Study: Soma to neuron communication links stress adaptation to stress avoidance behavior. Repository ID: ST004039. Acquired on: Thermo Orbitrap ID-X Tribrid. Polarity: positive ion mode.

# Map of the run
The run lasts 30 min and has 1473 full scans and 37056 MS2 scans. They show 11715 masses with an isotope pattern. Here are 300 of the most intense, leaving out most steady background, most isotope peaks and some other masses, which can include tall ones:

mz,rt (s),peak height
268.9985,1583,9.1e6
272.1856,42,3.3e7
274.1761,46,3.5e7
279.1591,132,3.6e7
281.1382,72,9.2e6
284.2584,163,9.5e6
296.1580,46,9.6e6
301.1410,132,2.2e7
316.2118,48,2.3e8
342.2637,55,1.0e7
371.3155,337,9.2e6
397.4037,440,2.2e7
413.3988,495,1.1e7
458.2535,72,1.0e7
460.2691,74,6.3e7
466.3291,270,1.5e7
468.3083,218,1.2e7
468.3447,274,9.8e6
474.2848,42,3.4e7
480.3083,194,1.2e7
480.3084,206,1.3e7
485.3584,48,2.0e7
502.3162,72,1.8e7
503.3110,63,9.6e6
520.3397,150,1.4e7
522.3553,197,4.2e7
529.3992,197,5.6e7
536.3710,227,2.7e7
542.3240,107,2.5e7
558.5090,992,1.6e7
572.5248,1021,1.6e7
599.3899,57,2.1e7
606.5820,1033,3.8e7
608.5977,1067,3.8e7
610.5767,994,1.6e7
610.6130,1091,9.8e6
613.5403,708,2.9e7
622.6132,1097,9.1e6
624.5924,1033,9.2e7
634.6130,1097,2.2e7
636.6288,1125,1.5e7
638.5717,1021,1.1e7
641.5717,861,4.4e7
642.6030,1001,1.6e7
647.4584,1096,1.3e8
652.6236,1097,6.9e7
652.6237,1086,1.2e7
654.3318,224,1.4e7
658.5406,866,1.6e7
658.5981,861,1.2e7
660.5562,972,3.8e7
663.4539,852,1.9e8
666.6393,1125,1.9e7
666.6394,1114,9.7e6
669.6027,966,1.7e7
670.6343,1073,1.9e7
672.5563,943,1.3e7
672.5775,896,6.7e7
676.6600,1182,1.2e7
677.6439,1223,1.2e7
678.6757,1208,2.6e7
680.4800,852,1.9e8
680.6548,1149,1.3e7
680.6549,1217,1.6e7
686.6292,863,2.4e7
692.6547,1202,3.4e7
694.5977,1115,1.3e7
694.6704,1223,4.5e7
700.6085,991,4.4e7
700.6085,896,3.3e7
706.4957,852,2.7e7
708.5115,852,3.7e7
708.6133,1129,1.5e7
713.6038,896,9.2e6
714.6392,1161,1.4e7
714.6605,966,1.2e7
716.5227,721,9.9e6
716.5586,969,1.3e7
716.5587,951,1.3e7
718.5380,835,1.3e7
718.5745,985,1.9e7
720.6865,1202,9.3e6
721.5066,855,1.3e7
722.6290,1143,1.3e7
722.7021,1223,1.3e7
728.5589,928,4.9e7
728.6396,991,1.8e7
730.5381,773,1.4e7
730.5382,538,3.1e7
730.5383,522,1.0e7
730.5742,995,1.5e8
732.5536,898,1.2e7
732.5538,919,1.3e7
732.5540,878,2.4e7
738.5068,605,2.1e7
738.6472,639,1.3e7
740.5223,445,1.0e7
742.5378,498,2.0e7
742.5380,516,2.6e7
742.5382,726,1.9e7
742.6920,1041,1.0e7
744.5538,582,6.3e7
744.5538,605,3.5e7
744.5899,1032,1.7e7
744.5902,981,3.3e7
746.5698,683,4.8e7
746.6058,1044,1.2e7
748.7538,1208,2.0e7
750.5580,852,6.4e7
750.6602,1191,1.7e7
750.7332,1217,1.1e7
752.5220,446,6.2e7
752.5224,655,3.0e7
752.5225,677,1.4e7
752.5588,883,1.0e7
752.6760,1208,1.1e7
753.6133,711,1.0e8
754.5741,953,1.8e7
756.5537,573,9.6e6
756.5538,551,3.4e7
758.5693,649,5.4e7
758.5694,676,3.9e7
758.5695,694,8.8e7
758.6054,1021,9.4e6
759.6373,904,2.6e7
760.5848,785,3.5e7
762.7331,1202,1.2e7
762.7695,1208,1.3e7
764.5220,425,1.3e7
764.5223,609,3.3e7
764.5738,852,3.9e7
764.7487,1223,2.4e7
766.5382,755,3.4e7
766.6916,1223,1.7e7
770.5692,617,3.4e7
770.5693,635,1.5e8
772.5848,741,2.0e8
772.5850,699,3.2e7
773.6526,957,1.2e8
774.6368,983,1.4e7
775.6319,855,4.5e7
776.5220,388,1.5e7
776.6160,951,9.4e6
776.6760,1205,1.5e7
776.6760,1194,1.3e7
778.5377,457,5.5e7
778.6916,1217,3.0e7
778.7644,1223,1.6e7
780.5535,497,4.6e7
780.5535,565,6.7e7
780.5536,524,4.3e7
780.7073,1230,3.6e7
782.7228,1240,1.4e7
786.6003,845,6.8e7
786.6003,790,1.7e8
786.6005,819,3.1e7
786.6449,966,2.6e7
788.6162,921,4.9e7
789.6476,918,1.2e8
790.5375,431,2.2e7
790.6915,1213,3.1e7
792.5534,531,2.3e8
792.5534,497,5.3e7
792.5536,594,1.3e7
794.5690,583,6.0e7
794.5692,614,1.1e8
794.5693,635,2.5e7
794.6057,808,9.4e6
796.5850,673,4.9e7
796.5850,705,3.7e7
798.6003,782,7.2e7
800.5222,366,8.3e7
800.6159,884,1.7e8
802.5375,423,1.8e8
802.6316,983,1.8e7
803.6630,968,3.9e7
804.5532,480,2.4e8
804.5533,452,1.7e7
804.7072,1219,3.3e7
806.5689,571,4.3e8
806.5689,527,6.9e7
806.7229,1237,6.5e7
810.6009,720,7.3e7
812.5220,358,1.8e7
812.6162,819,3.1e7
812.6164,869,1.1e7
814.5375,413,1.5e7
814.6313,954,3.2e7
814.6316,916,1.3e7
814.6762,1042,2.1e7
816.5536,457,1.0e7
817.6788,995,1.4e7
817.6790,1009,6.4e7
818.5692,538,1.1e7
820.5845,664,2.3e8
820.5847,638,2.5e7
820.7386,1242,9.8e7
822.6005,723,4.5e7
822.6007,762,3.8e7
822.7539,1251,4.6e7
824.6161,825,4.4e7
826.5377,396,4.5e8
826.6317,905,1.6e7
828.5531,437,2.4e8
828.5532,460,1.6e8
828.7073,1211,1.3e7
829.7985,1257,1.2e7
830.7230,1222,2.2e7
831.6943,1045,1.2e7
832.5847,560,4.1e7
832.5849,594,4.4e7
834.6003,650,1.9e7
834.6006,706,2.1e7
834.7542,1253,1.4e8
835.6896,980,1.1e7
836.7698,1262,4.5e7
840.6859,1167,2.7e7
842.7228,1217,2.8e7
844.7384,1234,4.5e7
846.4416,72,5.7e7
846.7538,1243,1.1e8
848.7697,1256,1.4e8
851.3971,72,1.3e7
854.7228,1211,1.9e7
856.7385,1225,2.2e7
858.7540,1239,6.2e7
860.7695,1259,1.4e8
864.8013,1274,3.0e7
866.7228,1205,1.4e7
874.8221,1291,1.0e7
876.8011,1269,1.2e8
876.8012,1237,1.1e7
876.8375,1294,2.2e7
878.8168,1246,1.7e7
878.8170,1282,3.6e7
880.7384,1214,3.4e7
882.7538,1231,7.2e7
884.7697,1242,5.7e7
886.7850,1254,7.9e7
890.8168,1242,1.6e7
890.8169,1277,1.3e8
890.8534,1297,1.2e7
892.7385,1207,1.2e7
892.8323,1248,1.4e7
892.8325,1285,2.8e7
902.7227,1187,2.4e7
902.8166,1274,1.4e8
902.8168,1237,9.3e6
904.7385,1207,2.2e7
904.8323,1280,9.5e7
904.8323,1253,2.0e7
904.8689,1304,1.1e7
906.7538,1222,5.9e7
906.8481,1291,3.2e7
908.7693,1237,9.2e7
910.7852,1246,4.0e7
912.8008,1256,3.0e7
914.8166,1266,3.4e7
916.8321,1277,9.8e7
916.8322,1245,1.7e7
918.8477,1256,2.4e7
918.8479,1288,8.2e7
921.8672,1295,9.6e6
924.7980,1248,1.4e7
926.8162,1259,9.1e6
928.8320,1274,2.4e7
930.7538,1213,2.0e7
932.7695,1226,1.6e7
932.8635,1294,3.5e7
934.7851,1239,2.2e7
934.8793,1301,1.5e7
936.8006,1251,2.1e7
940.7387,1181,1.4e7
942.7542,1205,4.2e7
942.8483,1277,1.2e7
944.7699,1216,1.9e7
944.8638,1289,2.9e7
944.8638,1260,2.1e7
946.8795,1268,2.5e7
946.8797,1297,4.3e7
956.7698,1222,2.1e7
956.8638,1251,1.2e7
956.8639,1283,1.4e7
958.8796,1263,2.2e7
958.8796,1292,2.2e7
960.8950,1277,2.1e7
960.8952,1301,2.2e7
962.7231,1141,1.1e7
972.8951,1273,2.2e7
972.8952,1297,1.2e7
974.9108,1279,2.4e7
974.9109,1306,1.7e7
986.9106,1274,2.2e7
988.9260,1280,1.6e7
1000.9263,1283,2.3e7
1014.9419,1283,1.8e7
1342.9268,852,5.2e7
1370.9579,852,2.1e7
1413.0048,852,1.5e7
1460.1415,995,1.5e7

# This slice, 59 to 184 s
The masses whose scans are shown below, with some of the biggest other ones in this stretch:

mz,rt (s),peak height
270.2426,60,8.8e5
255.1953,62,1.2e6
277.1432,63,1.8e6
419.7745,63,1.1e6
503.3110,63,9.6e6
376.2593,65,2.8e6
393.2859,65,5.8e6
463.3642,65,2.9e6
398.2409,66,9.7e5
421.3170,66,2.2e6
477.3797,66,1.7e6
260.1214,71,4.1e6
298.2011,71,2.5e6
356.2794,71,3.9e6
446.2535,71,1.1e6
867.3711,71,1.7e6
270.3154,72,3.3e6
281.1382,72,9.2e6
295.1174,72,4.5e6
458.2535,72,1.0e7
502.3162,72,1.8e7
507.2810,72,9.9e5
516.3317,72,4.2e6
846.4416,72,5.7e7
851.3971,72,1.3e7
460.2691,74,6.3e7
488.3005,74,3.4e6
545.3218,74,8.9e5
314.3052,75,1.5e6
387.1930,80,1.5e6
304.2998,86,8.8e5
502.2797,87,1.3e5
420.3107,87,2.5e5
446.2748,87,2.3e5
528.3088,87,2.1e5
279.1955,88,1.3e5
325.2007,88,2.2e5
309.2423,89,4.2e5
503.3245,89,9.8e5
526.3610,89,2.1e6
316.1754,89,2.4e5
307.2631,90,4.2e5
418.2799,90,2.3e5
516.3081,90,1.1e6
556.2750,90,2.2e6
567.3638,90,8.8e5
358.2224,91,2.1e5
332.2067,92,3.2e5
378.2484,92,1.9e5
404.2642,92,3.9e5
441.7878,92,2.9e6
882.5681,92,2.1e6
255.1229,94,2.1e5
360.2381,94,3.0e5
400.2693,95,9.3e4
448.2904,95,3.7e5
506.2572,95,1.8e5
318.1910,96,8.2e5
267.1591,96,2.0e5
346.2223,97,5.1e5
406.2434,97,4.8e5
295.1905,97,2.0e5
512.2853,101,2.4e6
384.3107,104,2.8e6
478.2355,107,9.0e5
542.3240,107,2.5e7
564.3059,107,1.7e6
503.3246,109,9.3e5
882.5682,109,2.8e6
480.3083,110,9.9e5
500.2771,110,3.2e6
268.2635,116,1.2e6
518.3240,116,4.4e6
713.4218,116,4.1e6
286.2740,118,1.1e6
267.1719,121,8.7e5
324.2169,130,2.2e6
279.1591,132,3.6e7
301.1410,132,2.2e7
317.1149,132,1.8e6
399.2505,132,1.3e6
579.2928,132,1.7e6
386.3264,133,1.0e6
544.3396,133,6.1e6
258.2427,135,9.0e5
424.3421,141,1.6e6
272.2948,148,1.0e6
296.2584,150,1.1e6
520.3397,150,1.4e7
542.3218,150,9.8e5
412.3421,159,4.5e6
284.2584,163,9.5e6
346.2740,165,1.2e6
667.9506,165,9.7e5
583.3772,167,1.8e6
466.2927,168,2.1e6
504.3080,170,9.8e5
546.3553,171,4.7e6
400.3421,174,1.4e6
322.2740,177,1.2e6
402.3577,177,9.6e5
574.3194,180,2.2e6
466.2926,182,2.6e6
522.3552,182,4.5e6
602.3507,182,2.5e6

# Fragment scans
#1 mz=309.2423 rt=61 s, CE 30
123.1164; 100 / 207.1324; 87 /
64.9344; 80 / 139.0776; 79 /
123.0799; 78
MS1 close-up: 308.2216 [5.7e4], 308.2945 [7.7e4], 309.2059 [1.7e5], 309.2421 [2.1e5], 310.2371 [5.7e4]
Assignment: Composition C19H33O3+; not identified further. This scan alone may not settle the call. The spectrum may be mixed.

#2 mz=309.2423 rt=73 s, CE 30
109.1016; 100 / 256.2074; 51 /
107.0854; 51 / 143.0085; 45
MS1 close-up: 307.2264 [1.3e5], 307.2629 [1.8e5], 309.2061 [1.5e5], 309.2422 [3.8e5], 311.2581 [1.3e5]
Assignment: Composition C19H33O3+; not identified further. Confidence 0.94.
Assigned peaks: m/z 107.0854 C8H11+ | m/z 109.1016 C8H13+
Candidates for C19H32O3 [M+H]+, with the chance of each: 0.11 1,3-bis[(4-methylcyclohex-3-en-1-yl)methoxy]propan-2-ol, CC1=CCC(COCC(O)COCC2CC=C(C)CC2)CC1 | 0.89 something else

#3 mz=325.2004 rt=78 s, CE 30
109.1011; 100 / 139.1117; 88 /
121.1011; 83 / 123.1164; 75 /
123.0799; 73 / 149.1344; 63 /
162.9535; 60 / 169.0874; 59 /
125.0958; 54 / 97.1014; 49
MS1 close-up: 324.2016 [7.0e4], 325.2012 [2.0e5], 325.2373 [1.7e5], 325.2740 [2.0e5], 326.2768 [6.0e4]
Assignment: Likely formula C18H28O5 ([M+H]+, ion C18H29O5+). This scan alone may not settle the call. Confidence 0.73. The spectrum may be mixed.
Assigned peaks: m/z 97.1014 C7H13+ | m/z 109.1011 C8H13+ | m/z 121.1011 C9H13+ | m/z 123.0799 C8H11O+ | m/z 123.1164 C9H15+ | m/z 125.0958 C8H13O+ | m/z 139.1117 C9H15O+
Candidates for C18H28O5 [M+H]+, with the chance of each: 0.21 Hymeglusin, CC(=CC(=O)O)C=C(C)CC(C)CCCCC1OC(=O)C1CO | 0.05 CC(C)=CCCC(C)=CCCC(C)=CCOC(C(=O)O)C(=O)O | 0.03 CC1CCC(O)(C(C)C)C2C=C(COC(=O)CC(=O)O)CCC12 | 0.71 something else

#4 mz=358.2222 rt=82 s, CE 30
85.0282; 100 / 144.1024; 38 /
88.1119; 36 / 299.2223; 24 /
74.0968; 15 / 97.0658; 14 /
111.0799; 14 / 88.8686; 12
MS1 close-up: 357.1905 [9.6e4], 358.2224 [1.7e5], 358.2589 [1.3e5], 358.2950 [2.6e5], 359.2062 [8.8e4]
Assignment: Composition C18H32NO6+; not identified further. Confidence 0.98. Likely class: Fatty Acyls.
Assigned peaks: m/z 74.0968 C4H12N+ | m/z 85.0282 C4H5O2+ | m/z 88.1119 C5H14N+ | m/z 111.0799 C7H11O+ | m/z 144.1024 C7H14NO2+

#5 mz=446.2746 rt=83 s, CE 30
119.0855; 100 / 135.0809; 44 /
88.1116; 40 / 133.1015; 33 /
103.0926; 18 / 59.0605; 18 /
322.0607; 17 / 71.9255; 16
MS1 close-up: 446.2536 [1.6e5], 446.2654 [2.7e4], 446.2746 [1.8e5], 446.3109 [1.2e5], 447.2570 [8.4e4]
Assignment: Small ions: 119.0855 C9H11+, 88.1116 C5H14N+, 59.0605 C2H7N2+. The spectrum may be mixed.

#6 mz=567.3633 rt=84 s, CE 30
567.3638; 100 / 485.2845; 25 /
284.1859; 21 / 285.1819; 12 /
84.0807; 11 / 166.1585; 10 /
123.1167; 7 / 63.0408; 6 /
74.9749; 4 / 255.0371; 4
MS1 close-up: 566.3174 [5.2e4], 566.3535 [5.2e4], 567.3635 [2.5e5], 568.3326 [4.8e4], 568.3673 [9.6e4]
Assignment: Best ion formula, uncertain: C30H51N2O8+. This scan alone may not settle the call. Confidence 0.73.
Assigned peaks: m/z 84.0807 C5H10N+ | m/z 123.1167 C9H15+ | m/z 166.1585 C11H20N+ | m/z 255.0371 C10H9NO7+• | m/z 284.1859 C15H26NO4+ | m/z 485.2845 C24H41N2O8+ | m/z 567.3638 C30H51N2O8+ precursor

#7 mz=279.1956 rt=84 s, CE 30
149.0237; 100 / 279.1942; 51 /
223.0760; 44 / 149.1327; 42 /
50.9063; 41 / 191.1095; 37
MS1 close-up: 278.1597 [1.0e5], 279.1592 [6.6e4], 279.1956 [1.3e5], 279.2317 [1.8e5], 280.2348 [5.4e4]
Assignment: Composition C17H27O3+; not identified further. This scan alone may not settle the call. The spectrum may be mixed.

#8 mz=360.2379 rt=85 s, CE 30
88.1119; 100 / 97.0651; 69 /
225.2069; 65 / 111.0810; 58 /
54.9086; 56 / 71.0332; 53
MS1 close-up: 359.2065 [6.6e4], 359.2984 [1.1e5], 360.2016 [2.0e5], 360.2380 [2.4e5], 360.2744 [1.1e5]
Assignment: Composition C18H34NO6+; not identified further. This scan alone may not settle the call. Confidence 0.91. The spectrum may be mixed.
Assigned peaks: m/z 88.1119 C5H14N+ | m/z 97.0651 C6H9O+ | m/z 111.0810 C7H11O+

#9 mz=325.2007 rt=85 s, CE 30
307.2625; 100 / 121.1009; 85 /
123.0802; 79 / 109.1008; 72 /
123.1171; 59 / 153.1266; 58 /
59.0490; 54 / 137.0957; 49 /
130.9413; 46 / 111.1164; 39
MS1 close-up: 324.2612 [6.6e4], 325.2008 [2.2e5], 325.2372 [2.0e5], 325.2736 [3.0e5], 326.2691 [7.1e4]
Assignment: Likely formula C18H28O5 ([M+H]+, ion C18H29O5+). This scan alone may not settle the call. Confidence 0.73. The spectrum may be mixed.
Assigned peaks: m/z 59.0490 C3H7O+ | m/z 109.1008 C8H13+ | m/z 111.1164 C8H15+ | m/z 121.1009 C9H13+ | m/z 123.0802 C8H11O+ | m/z 123.1171 C9H15+ | m/z 137.0957 C9H13O+ | m/z 153.1266 C10H17O+
Candidates for C18H28O5 [M+H]+, with the chance of each: 0.21 Hymeglusin, CC(=CC(=O)O)C=C(C)CC(C)CCCCC1OC(=O)C1CO | 0.05 CC(C)=CCCC(C)=CCCC(C)=CCOC(C(=O)O)C(=O)O | 0.03 CC1CCC(O)(C(C)C)C2C=C(COC(=O)CC(=O)O)CCC12 | 0.71 something else

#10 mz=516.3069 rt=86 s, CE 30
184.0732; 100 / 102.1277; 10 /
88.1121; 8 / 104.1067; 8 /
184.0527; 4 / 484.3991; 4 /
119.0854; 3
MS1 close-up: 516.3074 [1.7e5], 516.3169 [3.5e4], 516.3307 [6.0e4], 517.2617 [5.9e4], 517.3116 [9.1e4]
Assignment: Tentatively the lipid LPC 18:4 (C26H46NO7P, [M+H]+). Confidence 0.60. The spectrum may be mixed.
Assigned peaks: m/z 88.1121 C5H14N+ | m/z 102.1277 C6H16N+ | m/z 104.1067 C5H14NO+ | m/z 184.0732 C5H15NO4P+

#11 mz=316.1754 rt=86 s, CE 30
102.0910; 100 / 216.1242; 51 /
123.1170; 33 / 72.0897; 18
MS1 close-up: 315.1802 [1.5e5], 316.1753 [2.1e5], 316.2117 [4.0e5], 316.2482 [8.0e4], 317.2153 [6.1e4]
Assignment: Composition C15H26NO6+; not identified further. Confidence 0.94.
Assigned peaks: m/z 102.0910 C5H12NO+ | m/z 123.1170 C9H15+

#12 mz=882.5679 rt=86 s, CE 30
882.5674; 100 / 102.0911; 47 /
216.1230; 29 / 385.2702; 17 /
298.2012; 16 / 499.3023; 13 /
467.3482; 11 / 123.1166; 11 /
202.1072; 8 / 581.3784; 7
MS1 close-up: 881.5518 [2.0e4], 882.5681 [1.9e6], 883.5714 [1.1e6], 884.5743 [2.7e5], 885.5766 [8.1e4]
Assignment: Small ions: 123.1166 C9H15+, 102.0911 C5H12NO+.

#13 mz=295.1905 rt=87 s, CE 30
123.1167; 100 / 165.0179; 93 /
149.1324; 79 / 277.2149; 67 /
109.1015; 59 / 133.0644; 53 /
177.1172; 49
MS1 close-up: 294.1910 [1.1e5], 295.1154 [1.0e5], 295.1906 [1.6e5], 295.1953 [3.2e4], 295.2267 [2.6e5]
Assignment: Best ion formula, uncertain: C17H27O4+. Confidence 0.65. The spectrum may be mixed.
Assigned peaks: m/z 109.1015 C8H13+ | m/z 123.1167 C9H15+ | m/z 133.0644 C9H9O+ | m/z 149.1324 C11H17+

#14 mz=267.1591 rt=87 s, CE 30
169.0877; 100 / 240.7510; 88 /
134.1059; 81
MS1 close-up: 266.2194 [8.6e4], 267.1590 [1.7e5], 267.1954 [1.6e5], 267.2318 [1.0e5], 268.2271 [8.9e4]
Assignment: Composition C15H23O4+; not identified further. This scan alone may not settle the call. Some main peaks are unassigned, so the spectrum may be mixed. The spectrum may be mixed.

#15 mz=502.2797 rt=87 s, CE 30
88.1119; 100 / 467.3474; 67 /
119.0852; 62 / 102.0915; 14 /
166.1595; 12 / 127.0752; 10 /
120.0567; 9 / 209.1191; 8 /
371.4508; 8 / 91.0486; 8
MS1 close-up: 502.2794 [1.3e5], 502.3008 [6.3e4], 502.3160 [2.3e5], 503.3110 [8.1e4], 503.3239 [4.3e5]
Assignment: Small ions: 127.0752 C7H11O2+, 119.0852 C9H11+, 102.0915 C5H12NO+, 88.1119 C5H14N+. The spectrum may be mixed.

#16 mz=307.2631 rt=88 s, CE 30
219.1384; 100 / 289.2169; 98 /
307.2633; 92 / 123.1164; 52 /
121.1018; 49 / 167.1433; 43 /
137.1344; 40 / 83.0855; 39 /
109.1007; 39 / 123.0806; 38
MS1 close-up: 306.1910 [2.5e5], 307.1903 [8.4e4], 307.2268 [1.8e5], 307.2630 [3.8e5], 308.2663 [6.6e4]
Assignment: Best ion formula, uncertain: C20H35O2+. Confidence 0.89. Likely class: Prenol lipids. The spectrum may be mixed.
Assigned peaks: m/z 83.0855 C6H11+ | m/z 109.1007 C8H13+ | m/z 121.1018 C9H13+ | m/z 123.0806 C8H11O+ | m/z 123.1164 C9H15+ | m/z 167.1433 C11H19O+ | m/z 307.2633 C20H35O2+ precursor
Candidates for C20H34O2 [M+H]+, with the chance of each: 0.12 Plaunotol, CC(C)=CCCC(C)=CCCC(=CCCC(C)=CCO)CO | 0.04 Crinitol, CC(C)=CCCC(C)=CC(O)CC(C)=CCCC(C)=CCO | 0.84 something else

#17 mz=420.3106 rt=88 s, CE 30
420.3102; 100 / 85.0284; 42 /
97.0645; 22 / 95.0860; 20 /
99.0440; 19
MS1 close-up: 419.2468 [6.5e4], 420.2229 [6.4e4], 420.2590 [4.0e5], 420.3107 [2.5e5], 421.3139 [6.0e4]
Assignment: Composition C25H42NO4+; not identified further. Confidence 0.99.
Assigned peaks: m/z 85.0284 C4H5O2+ | m/z 95.0860 C7H11+ | m/z 97.0645 C6H9O+ | m/z 99.0440 C5H7O2+ | m/z 420.3102 C25H42NO4+ precursor

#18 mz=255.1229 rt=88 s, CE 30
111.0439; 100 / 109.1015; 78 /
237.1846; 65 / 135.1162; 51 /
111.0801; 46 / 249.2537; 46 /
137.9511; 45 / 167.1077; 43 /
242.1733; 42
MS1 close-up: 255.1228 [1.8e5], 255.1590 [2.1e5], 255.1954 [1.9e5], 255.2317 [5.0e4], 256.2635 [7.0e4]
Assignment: Best ion formula, uncertain: C13H19O5+. This scan alone may not settle the call. Confidence 0.70. The spectrum may be mixed.
Assigned peaks: m/z 109.1015 C8H13+ | m/z 111.0439 C6H7O2+ | m/z 111.0801 C7H11O+ | m/z 135.1162 C10H15+

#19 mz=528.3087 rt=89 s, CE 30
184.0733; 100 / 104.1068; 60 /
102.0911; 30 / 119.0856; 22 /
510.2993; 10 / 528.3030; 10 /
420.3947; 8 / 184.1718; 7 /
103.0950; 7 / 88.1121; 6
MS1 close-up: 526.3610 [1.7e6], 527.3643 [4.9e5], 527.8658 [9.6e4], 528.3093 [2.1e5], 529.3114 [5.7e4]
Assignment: Fragments are those of a lysophosphatidylcholine. Mass fits LPC 19:5, C27H46NO7P, as [M+H]+.
Assigned peaks: m/z 88.1121 C5H14N+ | m/z 102.0911 C5H12NO+ | m/z 104.1068 C5H14NO+ | m/z 119.0856 C9H11+ | m/z 184.0733 C5H15NO4P+ | m/z 528.3030 C27H47NO7P+ precursor

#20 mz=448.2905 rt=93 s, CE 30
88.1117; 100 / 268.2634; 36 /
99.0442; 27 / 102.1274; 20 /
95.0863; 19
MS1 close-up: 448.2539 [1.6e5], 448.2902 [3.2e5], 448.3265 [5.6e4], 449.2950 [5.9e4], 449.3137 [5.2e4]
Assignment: Formula only (level 4): ion C22H42NO8+; adduct uncertain.
Assigned peaks: m/z 95.0863 C7H11+ | m/z 99.0442 C5H7O2+ | m/z 268.2634 C17H34NO+

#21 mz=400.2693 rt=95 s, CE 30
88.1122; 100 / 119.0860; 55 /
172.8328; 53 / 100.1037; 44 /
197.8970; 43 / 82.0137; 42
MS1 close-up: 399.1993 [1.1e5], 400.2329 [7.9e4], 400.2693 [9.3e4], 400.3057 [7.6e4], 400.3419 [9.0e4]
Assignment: Best ion formula, uncertain: C21H38NO6+. This ion alone may not settle the call. Confidence 0.88. The spectrum may be mixed.
Assigned peaks: m/z 88.1122 C5H14N+ | m/z 119.0860 C9H11+

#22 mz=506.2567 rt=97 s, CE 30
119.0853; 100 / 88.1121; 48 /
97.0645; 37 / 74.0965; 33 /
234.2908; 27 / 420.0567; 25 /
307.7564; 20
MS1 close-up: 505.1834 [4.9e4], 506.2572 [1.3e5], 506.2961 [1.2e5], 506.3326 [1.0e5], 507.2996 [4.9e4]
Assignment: Small ions: 119.0853 C9H11+, 97.0645 C6H9O+, 88.1121 C5H14N+, 74.0965 C4H12N+. The spectrum may be mixed.

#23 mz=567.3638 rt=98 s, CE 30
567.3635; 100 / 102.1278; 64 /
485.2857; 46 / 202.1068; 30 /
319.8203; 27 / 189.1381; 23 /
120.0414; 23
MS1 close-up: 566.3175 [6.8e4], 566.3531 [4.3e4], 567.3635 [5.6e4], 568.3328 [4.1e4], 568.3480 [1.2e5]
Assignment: Best ion formula, uncertain: C30H51N2O8+. This scan alone may not settle the call. Confidence 0.73.
Assigned peaks: m/z 102.1278 C6H16N+ | m/z 189.1381 C12H17N2+ | m/z 202.1068 C9H16NO4+ | m/z 485.2857 C24H41N2O8+ | m/z 567.3635 C30H51N2O8+ precursor

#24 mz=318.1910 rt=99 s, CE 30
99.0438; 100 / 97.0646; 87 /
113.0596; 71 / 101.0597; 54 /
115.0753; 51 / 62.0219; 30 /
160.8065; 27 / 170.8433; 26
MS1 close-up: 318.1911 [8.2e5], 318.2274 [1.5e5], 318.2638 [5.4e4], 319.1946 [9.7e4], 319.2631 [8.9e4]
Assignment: Best ion formula, uncertain: C15H28NO6+. Confidence 0.87.
Assigned peaks: m/z 97.0646 C6H9O+ | m/z 99.0438 C5H7O2+ | m/z 101.0597 C5H9O2+ | m/z 113.0596 C6H9O2+ | m/z 115.0753 C6H11O2+

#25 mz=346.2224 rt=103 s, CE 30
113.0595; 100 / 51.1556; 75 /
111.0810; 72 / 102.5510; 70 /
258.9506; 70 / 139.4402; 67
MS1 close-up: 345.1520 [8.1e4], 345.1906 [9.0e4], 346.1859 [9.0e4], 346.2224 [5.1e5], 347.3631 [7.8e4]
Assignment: Composition C17H32NO6+; not identified further. Some main peaks are unassigned, so the spectrum may be mixed.

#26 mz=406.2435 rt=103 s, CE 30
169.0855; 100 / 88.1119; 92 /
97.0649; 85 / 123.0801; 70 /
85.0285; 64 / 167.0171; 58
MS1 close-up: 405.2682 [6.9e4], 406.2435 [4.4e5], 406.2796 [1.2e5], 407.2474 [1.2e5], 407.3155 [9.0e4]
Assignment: Best ion formula, uncertain: C19H36NO8+. This scan alone may not settle the call. Confidence 0.83.
Assigned peaks: m/z 85.0285 C4H5O2+ | m/z 88.1119 C5H14N+ | m/z 97.0649 C6H9O+ | m/z 123.0801 C8H11O+ | m/z 169.0855 C9H13O3+

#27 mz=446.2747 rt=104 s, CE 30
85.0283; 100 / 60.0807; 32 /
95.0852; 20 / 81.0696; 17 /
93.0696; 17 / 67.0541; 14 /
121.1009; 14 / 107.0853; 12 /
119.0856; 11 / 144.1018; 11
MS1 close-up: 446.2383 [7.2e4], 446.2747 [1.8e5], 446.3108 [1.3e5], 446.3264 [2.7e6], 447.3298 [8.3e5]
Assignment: Likely formula C22H39NO8 ([M+H]+, ion C22H40NO8+). Confidence 0.90. Likely class: Fatty Acyls.
Assigned peaks: m/z 60.0807 C3H10N+ | m/z 67.0541 C5H7+ | m/z 81.0696 C6H9+ | m/z 85.0283 C4H5O2+ | m/z 93.0696 C7H9+ | m/z 95.0852 C7H11+ | m/z 107.0853 C8H11+ | m/z 119.0856 C9H11+ | m/z 121.1009 C9H13+ | m/z 144.1018 C7H14NO2+

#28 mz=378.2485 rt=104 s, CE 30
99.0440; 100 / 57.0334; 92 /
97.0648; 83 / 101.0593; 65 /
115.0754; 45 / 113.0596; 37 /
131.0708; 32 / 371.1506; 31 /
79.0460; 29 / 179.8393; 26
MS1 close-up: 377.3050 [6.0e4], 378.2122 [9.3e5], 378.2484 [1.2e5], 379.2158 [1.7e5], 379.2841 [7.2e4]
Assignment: Composition C18H36NO7+; not identified further. Confidence 0.90.
Assigned peaks: m/z 57.0334 C3H5O+ | m/z 97.0648 C6H9O+ | m/z 99.0440 C5H7O2+ | m/z 101.0593 C5H9O2+ | m/z 113.0596 C6H9O2+ | m/z 115.0754 C6H11O2+ | m/z 131.0708 C6H11O3+

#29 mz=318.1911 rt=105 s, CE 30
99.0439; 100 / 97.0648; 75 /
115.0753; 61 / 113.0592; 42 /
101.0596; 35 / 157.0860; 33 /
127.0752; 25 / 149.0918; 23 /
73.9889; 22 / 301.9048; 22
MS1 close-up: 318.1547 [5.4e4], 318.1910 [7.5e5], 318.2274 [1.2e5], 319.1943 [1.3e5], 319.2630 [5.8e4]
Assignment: Likely formula C15H24O6 ([M+NH4]+, ion C15H28NO6+). Confidence 0.89.
Assigned peaks: m/z 97.0648 C6H9O+ | m/z 99.0439 C5H7O2+ | m/z 101.0596 C5H9O2+ | m/z 113.0592 C6H9O2+ | m/z 115.0753 C6H11O2+ | m/z 127.0752 C7H11O2+ | m/z 157.0860 C8H13O3+

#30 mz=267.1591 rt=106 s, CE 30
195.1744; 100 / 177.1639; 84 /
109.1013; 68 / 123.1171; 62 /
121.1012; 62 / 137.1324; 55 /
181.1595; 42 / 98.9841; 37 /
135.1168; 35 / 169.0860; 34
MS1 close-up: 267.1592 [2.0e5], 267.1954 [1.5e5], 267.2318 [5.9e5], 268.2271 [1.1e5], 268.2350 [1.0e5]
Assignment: Composition C15H23O4+; not identified further. Confidence 0.99.
Assigned peaks: m/z 109.1013 C8H13+ | m/z 121.1012 C9H13+ | m/z 123.1171 C9H15+ | m/z 135.1168 C10H15+ | m/z 137.1324 C10H17+ | m/z 169.0860 C9H13O3+ | m/z 177.1639 C13H21+ | m/z 195.1744 C13H23O+

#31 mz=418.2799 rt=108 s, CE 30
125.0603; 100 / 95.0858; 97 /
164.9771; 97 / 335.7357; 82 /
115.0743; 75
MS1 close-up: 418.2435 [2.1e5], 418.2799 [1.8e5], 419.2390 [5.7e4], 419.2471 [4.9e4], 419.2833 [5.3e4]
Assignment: Best ion formula, uncertain: C21H40NO7+. This scan alone may not settle the call. Confidence 0.69. The spectrum may be mixed.
Assigned peaks: m/z 95.0858 C7H11+ | m/z 115.0743 C6H11O2+ | m/z 125.0603 C7H9O2+

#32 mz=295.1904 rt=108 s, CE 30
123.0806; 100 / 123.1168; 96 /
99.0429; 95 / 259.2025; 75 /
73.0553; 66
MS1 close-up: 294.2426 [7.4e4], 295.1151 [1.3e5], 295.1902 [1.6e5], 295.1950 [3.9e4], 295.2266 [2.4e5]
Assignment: Best ion formula, uncertain: C17H27O4+. The spectrum may be mixed.

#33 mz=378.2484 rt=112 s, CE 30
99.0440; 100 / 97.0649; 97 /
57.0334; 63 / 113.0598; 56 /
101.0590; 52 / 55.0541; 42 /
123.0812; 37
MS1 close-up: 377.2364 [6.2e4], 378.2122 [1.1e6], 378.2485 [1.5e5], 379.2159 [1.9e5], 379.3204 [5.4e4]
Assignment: Likely formula C18H32O7 ([M+NH4]+, ion C18H36NO7+). Confidence 0.91.
Assigned peaks: m/z 55.0541 C4H7+ | m/z 57.0334 C3H5O+ | m/z 97.0649 C6H9O+ | m/z 99.0440 C5H7O2+ | m/z 101.0590 C5H9O2+ | m/z 113.0598 C6H9O2+ | m/z 123.0812 C8H11O+

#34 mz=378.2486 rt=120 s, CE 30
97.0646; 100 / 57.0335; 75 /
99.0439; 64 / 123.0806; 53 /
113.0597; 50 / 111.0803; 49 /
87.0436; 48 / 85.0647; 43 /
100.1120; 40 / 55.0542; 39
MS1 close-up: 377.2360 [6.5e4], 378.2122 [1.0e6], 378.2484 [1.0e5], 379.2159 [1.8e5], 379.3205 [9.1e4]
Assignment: Composition C18H36NO7+; not identified further. Confidence 0.98.
Assigned peaks: m/z 55.0542 C4H7+ | m/z 57.0335 C3H5O+ | m/z 85.0647 C5H9O+ | m/z 87.0436 C4H7O2+ | m/z 97.0646 C6H9O+ | m/z 99.0439 C5H7O2+ | m/z 111.0803 C7H11O+ | m/z 113.0597 C6H9O2+ | m/z 123.0806 C8H11O+

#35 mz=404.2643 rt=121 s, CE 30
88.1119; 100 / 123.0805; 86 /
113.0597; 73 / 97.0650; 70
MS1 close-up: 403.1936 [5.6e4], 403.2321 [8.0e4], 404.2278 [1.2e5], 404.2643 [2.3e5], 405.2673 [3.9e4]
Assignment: Best ion formula, uncertain: C20H38NO7+. Confidence 0.64.
Assigned peaks: m/z 88.1119 C5H14N+ | m/z 97.0650 C6H9O+ | m/z 113.0597 C6H9O2+ | m/z 123.0805 C8H11O+

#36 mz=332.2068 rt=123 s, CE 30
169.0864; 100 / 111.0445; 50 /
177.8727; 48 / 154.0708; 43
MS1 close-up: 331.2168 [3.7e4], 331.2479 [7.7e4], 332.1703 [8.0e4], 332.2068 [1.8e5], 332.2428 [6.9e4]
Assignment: Best ion formula, uncertain: C16H30NO6+. Confidence 0.72. The spectrum may be mixed.
Assigned peaks: m/z 111.0445 C6H7O2+ | m/z 154.0708 C4H12NO5+ | m/z 169.0864 C9H13O3+
Candidates for C16H26O6 [M+NH4]+, with the chance of each: 0.08 C=C(C)C(=O)OC1COC2C(OCOCC(C)(C)C)COC12 | 0.04 C=C(C)C(=O)OC1COC2C(OCOCCC(C)C)COC12 | 0.88 something else

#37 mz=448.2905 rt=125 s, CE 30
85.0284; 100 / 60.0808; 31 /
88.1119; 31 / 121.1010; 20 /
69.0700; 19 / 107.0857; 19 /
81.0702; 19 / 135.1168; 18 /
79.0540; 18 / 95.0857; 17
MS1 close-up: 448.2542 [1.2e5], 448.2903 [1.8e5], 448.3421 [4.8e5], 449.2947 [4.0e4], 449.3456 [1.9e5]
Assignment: Candidate ion formulas, none certain: C22H42NO8+ 0.91. Assuming C22H42NO8+: peaks explained: 135.1168 C10H15+, 121.1010 C9H13+, 107.0857 C8H11+, 95.0857 C7H11+, 85.0284 C4H5O2+, 81.0702 C6H9+, 79.0540 C6H7+, 69.0700 C5H9+. The spectrum may be mixed.

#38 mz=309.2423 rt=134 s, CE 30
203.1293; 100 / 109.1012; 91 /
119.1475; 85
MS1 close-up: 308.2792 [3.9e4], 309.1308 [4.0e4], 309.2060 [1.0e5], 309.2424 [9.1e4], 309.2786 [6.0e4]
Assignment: Composition C19H33O3+; not identified further. This scan alone may not settle the call. The spectrum may be mixed.

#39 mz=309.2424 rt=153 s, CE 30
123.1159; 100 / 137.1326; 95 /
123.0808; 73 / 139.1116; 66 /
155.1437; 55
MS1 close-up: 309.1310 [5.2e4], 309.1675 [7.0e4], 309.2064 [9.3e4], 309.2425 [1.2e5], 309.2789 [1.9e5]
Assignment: Composition C19H33O3+; not identified further. Confidence 0.94.
Assigned peaks: m/z 123.0808 C8H11O+ | m/z 123.1159 C9H15+ | m/z 137.1326 C10H17+ | m/z 139.1116 C9H15O+ | m/z 155.1437 C10H19O+

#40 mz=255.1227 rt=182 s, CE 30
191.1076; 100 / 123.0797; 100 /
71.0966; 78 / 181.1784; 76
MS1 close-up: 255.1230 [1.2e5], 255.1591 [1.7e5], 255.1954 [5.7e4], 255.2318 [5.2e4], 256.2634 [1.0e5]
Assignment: Composition C13H19O5+; not identified further. This scan alone may not settle the call. The spectrum may be mixed.

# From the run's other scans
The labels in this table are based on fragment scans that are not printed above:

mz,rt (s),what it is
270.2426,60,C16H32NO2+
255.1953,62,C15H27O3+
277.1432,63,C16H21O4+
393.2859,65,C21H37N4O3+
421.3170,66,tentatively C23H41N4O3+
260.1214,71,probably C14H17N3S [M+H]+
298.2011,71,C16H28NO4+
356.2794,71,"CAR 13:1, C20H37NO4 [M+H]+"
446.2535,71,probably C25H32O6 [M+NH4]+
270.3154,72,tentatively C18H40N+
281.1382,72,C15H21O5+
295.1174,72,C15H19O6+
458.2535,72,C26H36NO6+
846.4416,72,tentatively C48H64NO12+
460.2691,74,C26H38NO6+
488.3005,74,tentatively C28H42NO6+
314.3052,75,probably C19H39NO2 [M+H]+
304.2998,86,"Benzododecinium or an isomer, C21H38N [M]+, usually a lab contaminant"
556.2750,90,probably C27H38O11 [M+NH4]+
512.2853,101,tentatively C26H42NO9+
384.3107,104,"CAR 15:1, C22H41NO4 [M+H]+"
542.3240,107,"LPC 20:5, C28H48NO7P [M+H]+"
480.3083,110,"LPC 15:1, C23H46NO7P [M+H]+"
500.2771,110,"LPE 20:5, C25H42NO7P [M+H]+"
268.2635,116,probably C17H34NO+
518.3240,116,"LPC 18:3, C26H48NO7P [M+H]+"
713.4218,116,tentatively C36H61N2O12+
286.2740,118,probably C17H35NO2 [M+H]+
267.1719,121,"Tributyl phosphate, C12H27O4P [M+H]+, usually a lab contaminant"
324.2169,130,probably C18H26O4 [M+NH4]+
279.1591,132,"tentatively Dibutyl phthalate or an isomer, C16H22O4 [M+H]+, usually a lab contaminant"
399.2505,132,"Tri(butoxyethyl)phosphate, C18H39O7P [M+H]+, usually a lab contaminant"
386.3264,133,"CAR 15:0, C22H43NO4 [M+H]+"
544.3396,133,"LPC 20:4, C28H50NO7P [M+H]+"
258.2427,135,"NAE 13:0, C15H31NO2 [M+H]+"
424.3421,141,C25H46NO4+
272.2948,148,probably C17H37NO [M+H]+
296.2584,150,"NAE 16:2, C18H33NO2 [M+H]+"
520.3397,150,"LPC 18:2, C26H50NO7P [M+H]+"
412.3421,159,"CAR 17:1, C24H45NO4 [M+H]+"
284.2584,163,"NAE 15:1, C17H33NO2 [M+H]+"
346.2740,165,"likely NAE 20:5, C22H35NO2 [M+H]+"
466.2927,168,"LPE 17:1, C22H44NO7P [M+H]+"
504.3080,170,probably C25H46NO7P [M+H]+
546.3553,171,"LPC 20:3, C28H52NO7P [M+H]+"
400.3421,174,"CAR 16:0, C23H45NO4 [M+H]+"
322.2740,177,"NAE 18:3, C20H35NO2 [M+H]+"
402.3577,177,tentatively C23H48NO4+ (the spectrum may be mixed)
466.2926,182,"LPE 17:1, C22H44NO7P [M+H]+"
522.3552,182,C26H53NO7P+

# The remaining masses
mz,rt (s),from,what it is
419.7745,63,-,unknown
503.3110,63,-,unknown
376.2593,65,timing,probably [M+H]+ of the molecule that gives 393.2859 (C21H33N3O3)
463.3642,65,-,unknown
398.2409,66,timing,probably [M+Na]+ of the molecule that gives 393.2859 (C21H33N3O3)
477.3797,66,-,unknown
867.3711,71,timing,probably [M+K]+ of the molecule that gives 846.4416 (tentatively C48H60O12)
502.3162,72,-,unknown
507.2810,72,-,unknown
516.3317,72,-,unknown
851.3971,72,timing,probably [M+Na]+ of the molecule that gives 846.4416 (tentatively C48H60O12)
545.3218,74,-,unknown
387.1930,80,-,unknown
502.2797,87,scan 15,unknown
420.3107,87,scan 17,C25H42NO4+
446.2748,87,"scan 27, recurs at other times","probably C22H39NO8 [M+H]+ (perhaps background, or a peak's tail)"
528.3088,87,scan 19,"LPC 19:5, C27H46NO7P [M+H]+"
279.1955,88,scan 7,probably C17H27O3+ (the spectrum may be mixed)
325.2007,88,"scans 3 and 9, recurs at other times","probably C18H28O5 [M+H]+ (the spectrum may be mixed) (perhaps background, or a peak's tail)"
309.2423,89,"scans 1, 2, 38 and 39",probably C19H33O3+ (the spectrum may be mixed)
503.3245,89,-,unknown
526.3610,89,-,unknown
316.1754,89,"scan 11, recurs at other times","C15H26NO6+ (perhaps background, or a peak's tail)"
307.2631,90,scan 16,tentatively C20H35O2+ (the spectrum may be mixed)
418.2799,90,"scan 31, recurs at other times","tentatively C21H40NO7+ (the spectrum may be mixed) (perhaps background, or a peak's tail)"
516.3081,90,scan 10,"tentatively LPC 18:4, C26H46NO7P [M+H]+ (the spectrum may be mixed)"
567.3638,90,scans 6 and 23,tentatively C30H51N2O8+
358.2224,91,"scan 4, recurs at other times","C18H32NO6+ (perhaps background, or a peak's tail)"
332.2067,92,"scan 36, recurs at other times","tentatively C16H30NO6+ (the spectrum may be mixed) (perhaps background, or a peak's tail)"
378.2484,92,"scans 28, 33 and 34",probably C18H32O7 [M+NH4]+
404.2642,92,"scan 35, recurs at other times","tentatively C20H38NO7+ (perhaps background, or a peak's tail)"
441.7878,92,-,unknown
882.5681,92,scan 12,unknown
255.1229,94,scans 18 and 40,tentatively C13H19O5+ (the spectrum may be mixed)
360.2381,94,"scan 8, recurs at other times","probably C18H34NO6+ (the spectrum may be mixed) (perhaps background, or a peak's tail)"
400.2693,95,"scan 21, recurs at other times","tentatively C21H38NO6+ (the spectrum may be mixed) (perhaps background, or a peak's tail)"
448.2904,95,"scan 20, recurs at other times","C22H42NO8+ (perhaps background, or a peak's tail)"
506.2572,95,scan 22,unknown
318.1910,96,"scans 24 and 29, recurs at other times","probably C15H24O6 [M+NH4]+ (perhaps background, or a peak's tail)"
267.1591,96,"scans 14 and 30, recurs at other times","probably C15H23O4+ (the spectrum may be mixed) (perhaps background, or a peak's tail)"
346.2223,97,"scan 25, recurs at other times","probably C17H32NO6+ (the spectrum may be mixed) (perhaps background, or a peak's tail)"
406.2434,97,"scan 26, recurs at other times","tentatively C19H36NO8+ (perhaps background, or a peak's tail)"
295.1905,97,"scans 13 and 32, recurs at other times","tentatively C17H27O4+ (the spectrum may be mixed) (perhaps background, or a peak's tail)"
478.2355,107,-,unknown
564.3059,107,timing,probably [M+Na]+ of the molecule that gives 542.3240 (LPC 20:5)
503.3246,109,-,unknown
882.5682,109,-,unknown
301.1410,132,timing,"probably [M+Na]+ of the molecule that gives 279.1591 (tentatively Dibutyl phthalate or an isomer), usually a lab contaminant"
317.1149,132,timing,"probably [M+K]+ of the molecule that gives 279.1591 (tentatively Dibutyl phthalate or an isomer), usually a lab contaminant"
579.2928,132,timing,"probably [2M+Na]+ of the molecule that gives 279.1591 (tentatively Dibutyl phthalate or an isomer), usually a lab contaminant"
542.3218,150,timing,probably [M+Na]+ of the molecule that gives 520.3397 (LPC 18:2)
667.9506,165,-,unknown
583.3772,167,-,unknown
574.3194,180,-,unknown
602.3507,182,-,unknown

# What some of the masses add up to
- At 65 s, 3 masses probably come from one molecule, C21H33N3O3: 393.2859 [M+NH4]+, 376.2593 [M+H]+ and 398.2409 [M+Na]+.
- At 72 s, 3 masses probably come from one molecule, C48H60O12: 846.4416 [M+NH4]+, 851.3971 [M+Na]+ and 867.3711 [M+K]+.
- At 107 s, 2 masses probably come from one molecule, LPC 20:5 (C28H48NO7P): 542.3240 [M+H]+ and 564.3059 [M+Na]+.
- At 132 s, 4 masses probably come from one molecule, tentatively Dibutyl phthalate or an isomer (C16H22O4), usually a lab contaminant: 279.1591 [M+H]+, 301.1410 [M+Na]+, 317.1149 [M+K]+ and 579.2928 [2M+Na]+.
- At 150 s, 2 masses probably come from one molecule, LPC 18:2 (C26H50NO7P): 520.3397 [M+H]+ and 542.3218 [M+Na]+.